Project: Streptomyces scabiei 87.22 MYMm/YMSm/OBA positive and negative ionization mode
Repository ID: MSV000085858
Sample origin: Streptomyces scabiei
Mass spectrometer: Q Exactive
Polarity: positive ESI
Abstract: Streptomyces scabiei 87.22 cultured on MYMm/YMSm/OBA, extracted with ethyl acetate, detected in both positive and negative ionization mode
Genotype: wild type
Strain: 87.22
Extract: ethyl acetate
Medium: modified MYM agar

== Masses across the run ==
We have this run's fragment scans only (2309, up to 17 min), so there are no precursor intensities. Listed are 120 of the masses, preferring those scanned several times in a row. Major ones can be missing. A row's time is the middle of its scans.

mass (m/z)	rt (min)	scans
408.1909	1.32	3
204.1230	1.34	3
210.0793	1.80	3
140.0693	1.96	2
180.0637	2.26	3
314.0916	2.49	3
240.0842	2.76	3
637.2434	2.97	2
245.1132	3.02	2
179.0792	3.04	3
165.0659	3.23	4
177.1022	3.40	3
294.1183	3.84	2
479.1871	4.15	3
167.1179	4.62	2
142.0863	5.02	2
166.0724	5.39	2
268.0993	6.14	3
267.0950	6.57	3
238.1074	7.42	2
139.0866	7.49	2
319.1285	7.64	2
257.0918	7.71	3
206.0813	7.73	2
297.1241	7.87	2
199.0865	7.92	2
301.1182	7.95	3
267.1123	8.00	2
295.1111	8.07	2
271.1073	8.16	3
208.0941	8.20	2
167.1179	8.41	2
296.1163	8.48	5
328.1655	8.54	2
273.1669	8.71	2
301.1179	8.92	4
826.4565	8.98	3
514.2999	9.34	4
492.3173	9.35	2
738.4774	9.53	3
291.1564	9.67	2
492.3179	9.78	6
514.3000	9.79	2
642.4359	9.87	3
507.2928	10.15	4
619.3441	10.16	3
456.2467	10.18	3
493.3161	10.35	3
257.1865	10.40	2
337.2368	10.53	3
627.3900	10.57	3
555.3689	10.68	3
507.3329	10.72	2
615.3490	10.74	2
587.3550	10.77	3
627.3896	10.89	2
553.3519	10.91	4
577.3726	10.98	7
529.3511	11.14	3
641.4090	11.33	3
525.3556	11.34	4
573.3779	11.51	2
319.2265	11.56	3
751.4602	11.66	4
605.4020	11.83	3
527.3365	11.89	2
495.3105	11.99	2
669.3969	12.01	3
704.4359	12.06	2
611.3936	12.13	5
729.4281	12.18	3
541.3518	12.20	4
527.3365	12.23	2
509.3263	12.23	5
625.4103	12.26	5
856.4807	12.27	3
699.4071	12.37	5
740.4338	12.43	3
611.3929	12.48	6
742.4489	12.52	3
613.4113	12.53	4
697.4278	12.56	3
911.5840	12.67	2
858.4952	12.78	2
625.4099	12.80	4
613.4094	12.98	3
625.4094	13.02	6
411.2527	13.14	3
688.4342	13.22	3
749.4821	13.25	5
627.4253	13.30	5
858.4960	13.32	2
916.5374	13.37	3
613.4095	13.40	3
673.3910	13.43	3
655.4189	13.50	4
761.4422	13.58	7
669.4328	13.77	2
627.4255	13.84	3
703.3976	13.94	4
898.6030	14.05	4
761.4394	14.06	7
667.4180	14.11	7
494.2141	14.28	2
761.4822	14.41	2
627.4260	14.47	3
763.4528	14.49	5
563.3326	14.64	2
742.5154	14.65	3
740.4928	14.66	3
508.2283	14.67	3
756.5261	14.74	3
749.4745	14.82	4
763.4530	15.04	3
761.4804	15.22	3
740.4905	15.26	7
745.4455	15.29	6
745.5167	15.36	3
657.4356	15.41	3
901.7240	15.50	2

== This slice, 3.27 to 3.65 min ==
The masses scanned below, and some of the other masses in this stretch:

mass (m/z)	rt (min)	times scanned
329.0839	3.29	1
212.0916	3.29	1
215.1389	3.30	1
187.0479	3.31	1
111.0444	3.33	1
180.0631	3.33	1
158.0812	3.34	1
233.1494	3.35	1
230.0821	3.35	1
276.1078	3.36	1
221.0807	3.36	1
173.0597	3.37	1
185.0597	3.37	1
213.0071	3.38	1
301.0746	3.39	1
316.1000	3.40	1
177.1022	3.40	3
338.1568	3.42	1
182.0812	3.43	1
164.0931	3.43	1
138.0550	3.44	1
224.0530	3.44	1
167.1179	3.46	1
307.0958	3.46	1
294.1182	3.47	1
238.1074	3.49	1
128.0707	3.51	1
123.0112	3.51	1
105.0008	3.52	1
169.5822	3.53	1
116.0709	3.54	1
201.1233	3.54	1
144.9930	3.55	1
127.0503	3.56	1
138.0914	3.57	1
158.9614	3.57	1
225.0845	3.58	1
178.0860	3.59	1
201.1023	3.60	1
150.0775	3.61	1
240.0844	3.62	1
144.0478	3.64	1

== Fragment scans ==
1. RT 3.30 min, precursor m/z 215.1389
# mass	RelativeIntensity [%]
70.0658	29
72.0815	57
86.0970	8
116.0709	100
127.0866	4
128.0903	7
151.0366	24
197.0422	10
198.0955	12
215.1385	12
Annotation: Tentatively Valylproline, CC(C)C(N)C(=O)N1CCCC1C(=O)O or a related isomer (C10H18N2O3, [M+H]+). (p = 0.55). Class: Carboxylic acids and derivatives.
Peaks:
- m/z 215.1385 C10H19N2O3+ (precursor)
- m/z 116.0709 C5H10NO2+ (C5H9NO lost)
- m/z 86.0970 C5H12N+
- m/z 72.0815 C4H10N+
- m/z 70.0658 C4H8N+

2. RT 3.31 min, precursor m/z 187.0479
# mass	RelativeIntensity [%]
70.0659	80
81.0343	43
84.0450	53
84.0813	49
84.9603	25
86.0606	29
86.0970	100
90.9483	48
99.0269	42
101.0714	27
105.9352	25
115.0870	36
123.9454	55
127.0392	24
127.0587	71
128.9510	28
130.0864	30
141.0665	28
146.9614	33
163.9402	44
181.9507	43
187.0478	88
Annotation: Ion formula probably C8H8N2NaO2+. This ion alone may not settle the call. Some main peaks are unassigned, so the spectrum may be mixed.

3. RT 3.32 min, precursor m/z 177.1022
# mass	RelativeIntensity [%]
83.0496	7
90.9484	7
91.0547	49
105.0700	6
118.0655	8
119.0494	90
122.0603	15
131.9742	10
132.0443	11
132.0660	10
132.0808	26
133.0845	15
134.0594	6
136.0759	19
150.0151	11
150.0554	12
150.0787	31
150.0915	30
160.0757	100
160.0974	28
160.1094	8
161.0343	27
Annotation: C10H13N2O+; most likely C10H12N2O as [M+H]+. No structure assigned. (p = 0.93).
Peaks:
- m/z 160.0757 C10H10NO+ (NH3 lost)
- m/z 150.0915 C9H12NO+ (HCN lost)
- m/z 150.0787 C8H10N2O+•
- m/z 136.0759 C8H10NO+ (C2H3N lost)
- m/z 134.0594 C8H8NO+ (C2H5N lost)
- m/z 132.0808 C9H10N+ (CH3NO lost)
- m/z 132.0443 C8H6NO+ (C2H7N lost)
- m/z 122.0603 C7H8NO+ (C3H5N lost)
- m/z 119.0494 C8H7O+ (C2H6N2 lost)
- m/z 118.0655 C8H8N+ (C2H5NO lost)
- m/z 105.0700 C8H9+ (C2H4N2O lost)
- m/z 91.0547 C7H7+ (C3H6N2O lost)
- m/z 83.0496 C5H7O+ (C5H6N2 lost)

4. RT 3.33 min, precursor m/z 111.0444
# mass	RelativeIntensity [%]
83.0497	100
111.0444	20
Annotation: C6H7O2+; most likely C6H6O2 as [M+H]+. No structure assigned. (p = 0.85).
Candidates for C6H6O2 [M+H]+, with the chance of each:
- 5-Methylfurfural, Cc1ccc(C=O)o1 (15%)
- 2-Furanacetaldehyde, O=CCc1ccco1 (6%)
- Hydroquinone, Oc1ccc(O)cc1 (5%)
- Resorcinol, Oc1cccc(O)c1 (3%)
- 4-methylfuran-2-carbaldehyde, Cc1coc(C=O)c1 (3%)
- other (68%)
Peaks:
- m/z 111.0444 C6H7O2+ (precursor)
- m/z 83.0497 C5H7O+ (CO lost)

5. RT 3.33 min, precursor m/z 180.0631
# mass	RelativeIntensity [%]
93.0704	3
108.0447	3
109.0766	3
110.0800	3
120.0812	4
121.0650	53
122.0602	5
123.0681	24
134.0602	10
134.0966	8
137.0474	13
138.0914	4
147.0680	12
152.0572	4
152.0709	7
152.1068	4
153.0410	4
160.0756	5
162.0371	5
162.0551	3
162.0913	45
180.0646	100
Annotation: Ion formula C7H11NNaO3+; adduct and structure open. This ion alone may not settle the call.

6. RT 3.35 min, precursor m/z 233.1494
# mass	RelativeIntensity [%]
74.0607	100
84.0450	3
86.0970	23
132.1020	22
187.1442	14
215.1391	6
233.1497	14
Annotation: C10H21N2O4+; most likely C10H20N2O4 as [M+H]+. No structure assigned. (p = 0.99).
Peaks:
- m/z 233.1497 C10H21N2O4+ (precursor)
- m/z 215.1391 C10H19N2O3+ (H2O lost)
- m/z 187.1442 C9H19N2O2+ (CH2O2 lost)
- m/z 132.1020 C6H14NO2+
- m/z 86.0970 C5H12N+
- m/z 74.0607 C3H8NO+

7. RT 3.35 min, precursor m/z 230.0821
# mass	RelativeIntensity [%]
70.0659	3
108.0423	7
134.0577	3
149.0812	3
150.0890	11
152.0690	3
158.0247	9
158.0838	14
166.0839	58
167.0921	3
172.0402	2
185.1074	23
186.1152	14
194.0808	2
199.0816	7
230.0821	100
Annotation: Small ions: 167.0921 C6H15O5+. Formula: undetermined. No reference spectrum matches.

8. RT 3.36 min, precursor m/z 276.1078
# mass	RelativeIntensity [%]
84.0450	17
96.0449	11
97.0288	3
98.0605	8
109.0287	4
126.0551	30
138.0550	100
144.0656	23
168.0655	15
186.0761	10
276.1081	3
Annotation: [M+H-H2O]+ of C11H19NO8; probably N-Acetylmuramic Acid, CC(=O)NC1C(O)OC(CO)C(O)C1OC(C)C(=O)O or a near isomer. (p = 0.82).
Candidates, with the chance of each:
- N-Acetylmuramic Acid, CC(=O)NC1C(O)OC(CO)C(O)C1OC(C)C(=O)O as [M+H-H2O]+ (40%)
- CC(O)=NC1C2OCC(O2)C(O)C1OC(C)C(=O)O as [M+H]+ (13%)
- other (47%)
Peaks:
- m/z 276.1081 C11H18NO7+ (precursor)
- m/z 186.0761 C8H12NO4+ (C3H6O3 lost)
- m/z 168.0655 C8H10NO3+
- m/z 144.0656 C6H10NO3+
- m/z 138.0550 C7H8NO2+
- m/z 126.0551 C6H8NO2+
- m/z 109.0287 C6H5O2+
- m/z 98.0605 C5H8NO+
- m/z 96.0449 C5H6NO+
- m/z 84.0450 C4H6NO+

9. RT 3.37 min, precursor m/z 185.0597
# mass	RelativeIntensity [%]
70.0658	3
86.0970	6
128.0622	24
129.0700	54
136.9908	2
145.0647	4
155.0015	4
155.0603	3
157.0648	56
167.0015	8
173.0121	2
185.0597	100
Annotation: Mass differences fit CO to 157.0648. Small ions: 145.0647 C10H9O+, 129.0700 C10H9+. Formula: undetermined. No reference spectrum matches.

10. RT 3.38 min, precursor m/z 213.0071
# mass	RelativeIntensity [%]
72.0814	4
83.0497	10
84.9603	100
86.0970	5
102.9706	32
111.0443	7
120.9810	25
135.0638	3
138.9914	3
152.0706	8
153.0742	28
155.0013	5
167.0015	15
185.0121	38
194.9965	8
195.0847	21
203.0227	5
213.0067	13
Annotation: Reads as calcium adduct ion (CaC7H9O5+). (p = 0.55)

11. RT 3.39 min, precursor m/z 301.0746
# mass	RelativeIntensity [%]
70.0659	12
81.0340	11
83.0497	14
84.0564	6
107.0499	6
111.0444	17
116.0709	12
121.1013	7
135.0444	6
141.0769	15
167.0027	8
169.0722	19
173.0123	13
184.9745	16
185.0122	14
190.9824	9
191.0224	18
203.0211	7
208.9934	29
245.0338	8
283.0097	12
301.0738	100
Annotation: Small ions: 169.0722 C6H9N4O2+, 141.0769 C5H9N4O+, 121.1013 C9H13+, 111.0444 C6H7O2+, 83.0497 C5H7O+, 81.0340 C5H5O+. Formula: undetermined. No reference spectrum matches.

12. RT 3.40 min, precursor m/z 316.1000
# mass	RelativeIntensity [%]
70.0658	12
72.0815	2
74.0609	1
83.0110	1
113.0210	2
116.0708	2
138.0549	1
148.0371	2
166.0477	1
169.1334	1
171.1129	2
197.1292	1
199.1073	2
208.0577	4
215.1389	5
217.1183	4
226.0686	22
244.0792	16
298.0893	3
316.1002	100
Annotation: [M+Na]+ of C11H19NO8, probably N-Acetylmuramic Acid, CC(=O)NC1C(O)OC(CO)C(O)C1OC(C)C(=O)O. (p = 0.82). Class: Organooxygen compounds.
Candidates for C11H19NO8 [M+Na]+, with the chance of each:
- N-Acetylmuramic Acid, CC(=O)NC1C(O)OC(CO)C(O)C1OC(C)C(=O)O (89%)
- other (11%)
Peaks:
- m/z 316.1002 C11H19NNaO8+ (precursor)
- m/z 298.0893 C11H17NNaO7+ (H2O lost)
- m/z 244.0792 C8H15NNaO6+ (C3H4O2 lost)
- m/z 226.0686 C8H13NNaO5+ (C3H6O3 lost)
- m/z 208.0577 C8H11NNaO4+
- m/z 148.0371 C6H7NNaO2+
- m/z 116.0708 C5H10NO2+
- m/z 113.0210 C3H6NaO3+
- m/z 83.0110 C2H4NaO2+
- m/z 72.0815 C4H10N+
- m/z 70.0658 C4H8N+

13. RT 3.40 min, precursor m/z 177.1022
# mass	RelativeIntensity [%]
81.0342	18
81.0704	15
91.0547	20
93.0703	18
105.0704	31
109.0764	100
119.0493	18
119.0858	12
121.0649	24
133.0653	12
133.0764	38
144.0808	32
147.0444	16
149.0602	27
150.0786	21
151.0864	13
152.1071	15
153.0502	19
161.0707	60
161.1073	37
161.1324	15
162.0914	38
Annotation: Ion formula probably C10H13N2O+. (p = 0.86).
Peaks:
- m/z 161.0707 C9H9N2O+ (CH4 lost)
- m/z 151.0864 C8H11N2O+ (C2H2 lost)
- m/z 150.0786 C8H10N2O+•
- m/z 133.0764 C8H9N2+ (C2H4O lost)
- m/z 133.0653 C9H9O+ (CH4N2 lost)
- m/z 121.0649 C8H9O+ (C2H4N2 lost)
- m/z 119.0858 C9H11+ (CH2N2O lost)
- m/z 119.0493 C8H7O+ (C2H6N2 lost)
- m/z 109.0764 C6H9N2+ (C4H4O lost)
- m/z 105.0704 C8H9+ (C2H4N2O lost)
- m/z 93.0703 C7H9+ (C3H4N2O lost)
- m/z 91.0547 C7H7+ (C3H6N2O lost)
- m/z 81.0704 C6H9+ (C4H4N2O lost)
- m/z 81.0342 C5H5O+ (C5H8N2 lost)

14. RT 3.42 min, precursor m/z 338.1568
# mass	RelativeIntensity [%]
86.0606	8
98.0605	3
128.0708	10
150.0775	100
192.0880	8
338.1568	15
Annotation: C13H20N7O4+; most likely C13H19N7O4 as [M+H]+. No structure assigned. (p = 0.82). Class: Purine nucleosides.
Peaks:
- m/z 338.1568 C13H20N7O4+ (precursor)
- m/z 192.0880 C8H10N5O+
- m/z 150.0775 C6H8N5+
- m/z 128.0708 C6H10NO2+
- m/z 86.0606 C4H8NO+

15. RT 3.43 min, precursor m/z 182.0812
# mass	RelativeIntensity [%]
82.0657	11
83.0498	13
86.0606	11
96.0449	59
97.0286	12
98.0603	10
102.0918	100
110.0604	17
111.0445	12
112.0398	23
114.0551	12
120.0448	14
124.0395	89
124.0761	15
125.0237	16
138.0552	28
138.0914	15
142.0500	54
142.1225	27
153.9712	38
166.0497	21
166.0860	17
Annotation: Ion formula C9H12NO3+; adduct and structure open. (p = 0.98).
Peaks:
- m/z 166.0497 C8H8NO3+ (CH4 lost)
- m/z 142.0500 C6H8NO3+ (C3H4 lost)
- m/z 138.0914 C8H12NO+ (CO2 lost)
- m/z 138.0552 C7H8NO2+ (C2H4O lost)
- m/z 125.0237 C6H5O3+ (C3H7N lost)
- m/z 124.0761 C7H10NO+ (C2H2O2 lost)
- m/z 124.0395 C6H6NO2+ (C3H6O lost)
- m/z 120.0448 C7H6NO+ (C2H6O2 lost)
- m/z 114.0551 C5H8NO2+ (C4H4O lost)
- m/z 112.0398 C5H6NO2+ (C4H6O lost)
- m/z 111.0445 C6H7O2+ (C3H5NO lost)
- m/z 110.0604 C6H8NO+ (C3H4O2 lost)
- m/z 98.0603 C5H8NO+ (C4H4O2 lost)
- m/z 97.0286 C5H5O2+ (C4H7NO lost)
- m/z 96.0449 C5H6NO+ (C4H6O2 lost)
- m/z 86.0606 C4H8NO+ (C5H4O2 lost)
- m/z 83.0498 C5H7O+ (C4H5NO2 lost)
- m/z 82.0657 C5H8N+

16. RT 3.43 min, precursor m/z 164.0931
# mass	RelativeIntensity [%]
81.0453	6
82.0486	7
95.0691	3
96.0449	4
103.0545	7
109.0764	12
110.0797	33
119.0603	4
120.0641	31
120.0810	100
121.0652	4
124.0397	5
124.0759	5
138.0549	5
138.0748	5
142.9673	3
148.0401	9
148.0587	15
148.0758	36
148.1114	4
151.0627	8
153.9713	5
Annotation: Small ions: 120.0810 C8H10N+, 109.0764 C6H9N2+, 103.0545 C8H7+. Often a marker: 120.0810 (phenylalanine immonium); isomers are possible. Formula: undetermined. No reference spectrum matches.

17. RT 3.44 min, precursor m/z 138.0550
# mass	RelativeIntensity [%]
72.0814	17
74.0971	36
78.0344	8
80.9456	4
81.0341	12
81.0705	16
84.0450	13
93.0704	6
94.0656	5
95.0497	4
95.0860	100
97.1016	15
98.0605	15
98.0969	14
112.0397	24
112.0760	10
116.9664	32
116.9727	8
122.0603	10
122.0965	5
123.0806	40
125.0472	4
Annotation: Ion formula probably C7H8NO2+. Some main peaks are unassigned, so the spectrum may be mixed.

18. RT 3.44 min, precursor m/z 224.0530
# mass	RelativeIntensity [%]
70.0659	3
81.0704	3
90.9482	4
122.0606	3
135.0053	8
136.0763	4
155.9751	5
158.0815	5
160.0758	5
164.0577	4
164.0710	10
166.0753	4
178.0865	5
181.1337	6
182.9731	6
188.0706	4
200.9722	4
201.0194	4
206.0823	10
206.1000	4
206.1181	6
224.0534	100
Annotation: Ion formula C8H11NNaO5+; adduct and structure open. This ion alone may not settle the call.

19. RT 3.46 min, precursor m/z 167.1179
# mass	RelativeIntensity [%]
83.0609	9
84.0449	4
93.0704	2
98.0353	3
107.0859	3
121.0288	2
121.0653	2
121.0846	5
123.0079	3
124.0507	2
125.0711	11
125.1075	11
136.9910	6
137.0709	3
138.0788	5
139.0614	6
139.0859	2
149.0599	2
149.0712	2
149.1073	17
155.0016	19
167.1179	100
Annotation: C9H15N2O+; most likely C9H14N2O as [M+H]+. No structure assigned. (p = 0.70).
Peaks:
- m/z 167.1179 C9H15N2O+ (precursor)
- m/z 149.1073 C9H13N2+ (H2O lost)
- m/z 139.0859 C7H11N2O+ (C2H4 lost)
- m/z 138.0788 C7H10N2O+•
- m/z 137.0709 C7H9N2O+ (C2H6 lost)
- m/z 125.1075 C7H13N2+ (C2H2O lost)
- m/z 125.0711 C6H9N2O+ (C3H6 lost)
- m/z 121.0653 C8H9O+ (CH6N2 lost)
- m/z 107.0859 C8H11+ (CH4N2O lost)
- m/z 93.0704 C7H9+ (C2H6N2O lost)
- m/z 84.0449 C4H6NO+ (C5H9N lost)
- m/z 83.0609 C4H7N2+ (C5H8O lost)

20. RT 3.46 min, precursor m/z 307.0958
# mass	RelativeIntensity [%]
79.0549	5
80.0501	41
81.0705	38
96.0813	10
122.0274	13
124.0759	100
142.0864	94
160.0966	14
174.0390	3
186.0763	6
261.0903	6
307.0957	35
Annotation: C11H19N2O6S+; most likely C11H18N2O6S as [M+H]+. No structure assigned. (p = 0.87).
Peaks:
- m/z 307.0957 C11H19N2O6S+ (precursor)
- m/z 261.0903 C10H17N2O4S+ (CH2O2 lost)
- m/z 186.0763 C8H12NO4+
- m/z 160.0966 C7H14NO3+
- m/z 142.0864 C7H12NO2+
- m/z 124.0759 C7H10NO+
- m/z 122.0274 C3H8NO2S+
- m/z 96.0813 C6H10N+
- m/z 81.0705 C6H9+
- m/z 80.0501 C5H6N+
- m/z 79.0549 C6H7+

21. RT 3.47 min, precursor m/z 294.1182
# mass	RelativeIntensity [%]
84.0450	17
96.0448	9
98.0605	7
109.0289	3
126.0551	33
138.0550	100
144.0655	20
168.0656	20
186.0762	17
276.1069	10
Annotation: Appears at about the same time as scan 12, and the two masses fit one molecule, C11H19NO8, as [M+Na]+ there and [M+H]+ here. [M+H]+, C11H19NO8, CC(O)=NC1C(O)OC(CO)C(O)C1OC(C)C(=O)O, N-Acetylmuramic Acid [level 2].
Peaks:
- m/z 186.0762 C8H12NO4+
- m/z 168.0656 C8H10NO3+
- m/z 144.0655 C6H10NO3+
- m/z 138.0550 C7H8NO2+
- m/z 126.0551 C6H8NO2+
- m/z 109.0289 C6H5O2+
- m/z 98.0605 C5H8NO+
- m/z 96.0448 C5H6NO+
- m/z 84.0450 C4H6NO+

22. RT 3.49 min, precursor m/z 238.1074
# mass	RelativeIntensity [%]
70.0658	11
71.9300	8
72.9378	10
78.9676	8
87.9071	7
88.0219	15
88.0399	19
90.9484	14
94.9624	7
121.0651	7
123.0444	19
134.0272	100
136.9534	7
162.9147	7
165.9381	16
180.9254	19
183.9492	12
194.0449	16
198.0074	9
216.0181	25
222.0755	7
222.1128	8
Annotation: Ion formula probably C12H16NO4+. The call may need more than this one scan. Some main peaks are unassigned, so the spectrum may be mixed.

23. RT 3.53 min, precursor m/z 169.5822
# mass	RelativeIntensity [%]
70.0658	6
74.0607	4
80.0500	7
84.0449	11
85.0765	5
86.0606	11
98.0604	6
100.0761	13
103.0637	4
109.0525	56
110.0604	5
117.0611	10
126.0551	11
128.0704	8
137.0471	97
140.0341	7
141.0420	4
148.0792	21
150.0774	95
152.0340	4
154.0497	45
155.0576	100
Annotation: Formula: undetermined. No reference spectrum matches.

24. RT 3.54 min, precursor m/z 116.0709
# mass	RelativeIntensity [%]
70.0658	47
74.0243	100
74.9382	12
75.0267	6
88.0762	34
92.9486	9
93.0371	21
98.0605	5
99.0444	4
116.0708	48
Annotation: C5H10NO2+; most likely C5H9NO2 as [M+H]+. No structure assigned. (p = 0.86).
Peaks:
- m/z 116.0708 C5H10NO2+ (precursor)
- m/z 98.0605 C5H8NO+ (H2O lost)
- m/z 88.0762 C4H10NO+ (CO lost)
- m/z 74.0243 C2H4NO2+ (C3H6 lost)
- m/z 70.0658 C4H8N+ (CH2O2 lost)

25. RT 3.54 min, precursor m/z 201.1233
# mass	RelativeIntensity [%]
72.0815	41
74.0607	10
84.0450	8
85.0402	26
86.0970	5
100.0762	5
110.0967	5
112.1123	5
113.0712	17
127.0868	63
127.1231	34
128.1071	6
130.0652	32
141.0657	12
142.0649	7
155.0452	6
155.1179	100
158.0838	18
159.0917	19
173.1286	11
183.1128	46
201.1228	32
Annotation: Tentatively 3-[(1R)-1-hydroxyethyl]-6-propan-2-ylpiperazine-2,5-dione, CC(C)C1NC(=O)C(C(C)O)NC1=O or a related isomer (C9H16N2O3, [M+H]+). (p = 0.50).
Candidates for C9H16N2O3 [M+H]+, with the chance of each:
- 3-[(1R)-1-hydroxyethyl]-6-propan-2-ylpiperazine-2,5-dione, CC(C)C1NC(=O)C(C(C)O)NC1=O (41%)
- other (59%)
Peaks:
- m/z 201.1228 C9H17N2O3+ (precursor)
- m/z 183.1128 C9H15N2O2+ (H2O lost)
- m/z 173.1286 C8H17N2O2+ (CO lost)
- m/z 155.1179 C8H15N2O+ (CH2O2 lost)
- m/z 141.0657 C6H9N2O2+ (C3H8O lost)
- m/z 130.0652 C9H8N+
- m/z 128.1071 C7H14NO+ (C2H3NO2 lost)
- m/z 127.1231 C7H15N2+ (C2H2O3 lost)
- m/z 127.0868 C6H11N2O+ (C3H6O2 lost)
- m/z 113.0712 C5H9N2O+ (C4H8O2 lost)
- m/z 112.1123 C7H14N+ (C2H3NO3 lost)
- m/z 110.0967 C7H12N+ (C2H5NO3 lost)
- m/z 100.0762 C5H10NO+
- m/z 86.0970 C5H12N+
- m/z 85.0402 C3H5N2O+
- m/z 84.0450 C4H6NO+
- m/z 74.0607 C3H8NO+
- m/z 72.0815 C4H10N+

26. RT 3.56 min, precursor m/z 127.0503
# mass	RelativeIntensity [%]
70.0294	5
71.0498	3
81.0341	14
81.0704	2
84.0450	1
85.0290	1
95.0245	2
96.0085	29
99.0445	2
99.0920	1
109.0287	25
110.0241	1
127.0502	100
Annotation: Tentatively 2-hydroxy-3-methylpyrimidin-4-one, Cn1c(=O)cc[nH]c1=O (C5H6N2O2, [M+H]+).

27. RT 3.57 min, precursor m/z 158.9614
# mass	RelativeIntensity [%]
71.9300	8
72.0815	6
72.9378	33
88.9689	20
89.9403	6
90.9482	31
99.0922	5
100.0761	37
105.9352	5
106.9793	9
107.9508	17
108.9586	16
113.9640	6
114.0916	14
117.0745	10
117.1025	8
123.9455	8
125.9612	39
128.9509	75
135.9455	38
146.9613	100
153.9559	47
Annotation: Likely salt cluster ion. (p = 0.80)

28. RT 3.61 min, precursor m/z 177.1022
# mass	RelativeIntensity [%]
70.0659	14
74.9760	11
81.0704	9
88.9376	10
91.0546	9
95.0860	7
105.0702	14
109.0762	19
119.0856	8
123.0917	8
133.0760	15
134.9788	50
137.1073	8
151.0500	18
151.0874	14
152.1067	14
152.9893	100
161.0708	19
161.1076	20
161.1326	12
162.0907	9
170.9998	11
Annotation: Ion formula probably C10H13N2O+. This ion alone may not settle the call. Some main peaks are unassigned, so the spectrum may be mixed.

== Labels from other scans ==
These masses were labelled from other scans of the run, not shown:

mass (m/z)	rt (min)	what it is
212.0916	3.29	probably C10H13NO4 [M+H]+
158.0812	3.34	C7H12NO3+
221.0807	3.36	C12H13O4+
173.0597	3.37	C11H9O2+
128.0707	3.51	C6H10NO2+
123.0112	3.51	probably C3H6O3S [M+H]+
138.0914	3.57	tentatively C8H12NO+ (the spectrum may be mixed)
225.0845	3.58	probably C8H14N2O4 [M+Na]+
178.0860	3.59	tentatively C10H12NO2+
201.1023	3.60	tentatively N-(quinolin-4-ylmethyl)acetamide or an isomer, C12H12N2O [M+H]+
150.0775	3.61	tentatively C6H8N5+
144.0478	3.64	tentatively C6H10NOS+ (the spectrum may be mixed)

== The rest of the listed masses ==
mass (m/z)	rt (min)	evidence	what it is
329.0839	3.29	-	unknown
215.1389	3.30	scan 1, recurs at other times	tentatively Valylproline or an isomer, C10H18N2O3 [M+H]+ (perhaps background, or a peak's tail)
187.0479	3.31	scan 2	tentatively C8H8N2NaO2+ (the spectrum may be mixed)
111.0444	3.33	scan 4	probably C6H6O2 [M+H]+
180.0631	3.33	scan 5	probably C7H11NNaO3+
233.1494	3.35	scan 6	probably C10H20N2O4 [M+H]+
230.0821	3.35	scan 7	unknown
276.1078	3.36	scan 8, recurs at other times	likely N-Acetylmuramic Acid or an isomer, C11H19NO8 [M+H-H2O]+ (perhaps background, or a peak's tail)
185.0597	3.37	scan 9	unknown
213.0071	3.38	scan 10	probably a calcium adduct ion
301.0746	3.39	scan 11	unknown
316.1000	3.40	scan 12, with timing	probably [M+Na]+ of the molecule that gives 294.1182 (putatively N-Acetylmuramic Acid)
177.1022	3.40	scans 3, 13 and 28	probably C10H12N2O [M+H]+
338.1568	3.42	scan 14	probably C13H19N7O4 [M+H]+
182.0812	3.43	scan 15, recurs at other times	C9H12NO3+ (perhaps background, or a peak's tail)
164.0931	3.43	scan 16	unknown
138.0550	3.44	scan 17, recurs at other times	tentatively C7H8NO2+ (the spectrum may be mixed) (perhaps background, or a peak's tail)
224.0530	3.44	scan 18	probably C8H11NNaO5+
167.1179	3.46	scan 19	probably C9H14N2O [M+H]+
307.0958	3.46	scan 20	probably C11H18N2O6S [M+H]+
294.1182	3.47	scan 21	putatively N-Acetylmuramic Acid, C11H19NO8 [M+H]+
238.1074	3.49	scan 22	tentatively C12H16NO4+ (the spectrum may be mixed)
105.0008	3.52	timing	probably [M+H-H2O]+ of the molecule that gives 123.0112 (C3H6O3S)
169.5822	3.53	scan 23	unknown
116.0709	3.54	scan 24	probably C5H9NO2 [M+H]+
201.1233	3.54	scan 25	tentatively 3-[(1R)-1-hydroxyethyl]-6-propan-2-ylpiperazine-2,5-dione or an isomer, C9H16N2O3 [M+H]+
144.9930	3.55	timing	probably [M+Na]+ of the molecule that gives 123.0112 (C3H6O3S)
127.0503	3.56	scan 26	tentatively 2-hydroxy-3-methylpyrimidin-4-one, C5H6N2O2 [M+H]+
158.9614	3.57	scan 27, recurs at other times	probably a salt cluster ion (perhaps background, or a peak's tail)
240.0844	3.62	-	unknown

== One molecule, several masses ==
- At 3.47 min, 2 masses probably come from one molecule, putatively N-Acetylmuramic Acid (C11H19NO8): 294.1182 [M+H]+ and 316.1000 [M+Na]+.
- At 3.51 min, 3 masses probably come from one molecule, C3H6O3S: 123.0112 [M+H]+, 144.9930 [M+Na]+ and 105.0008 [M+H-H2O]+.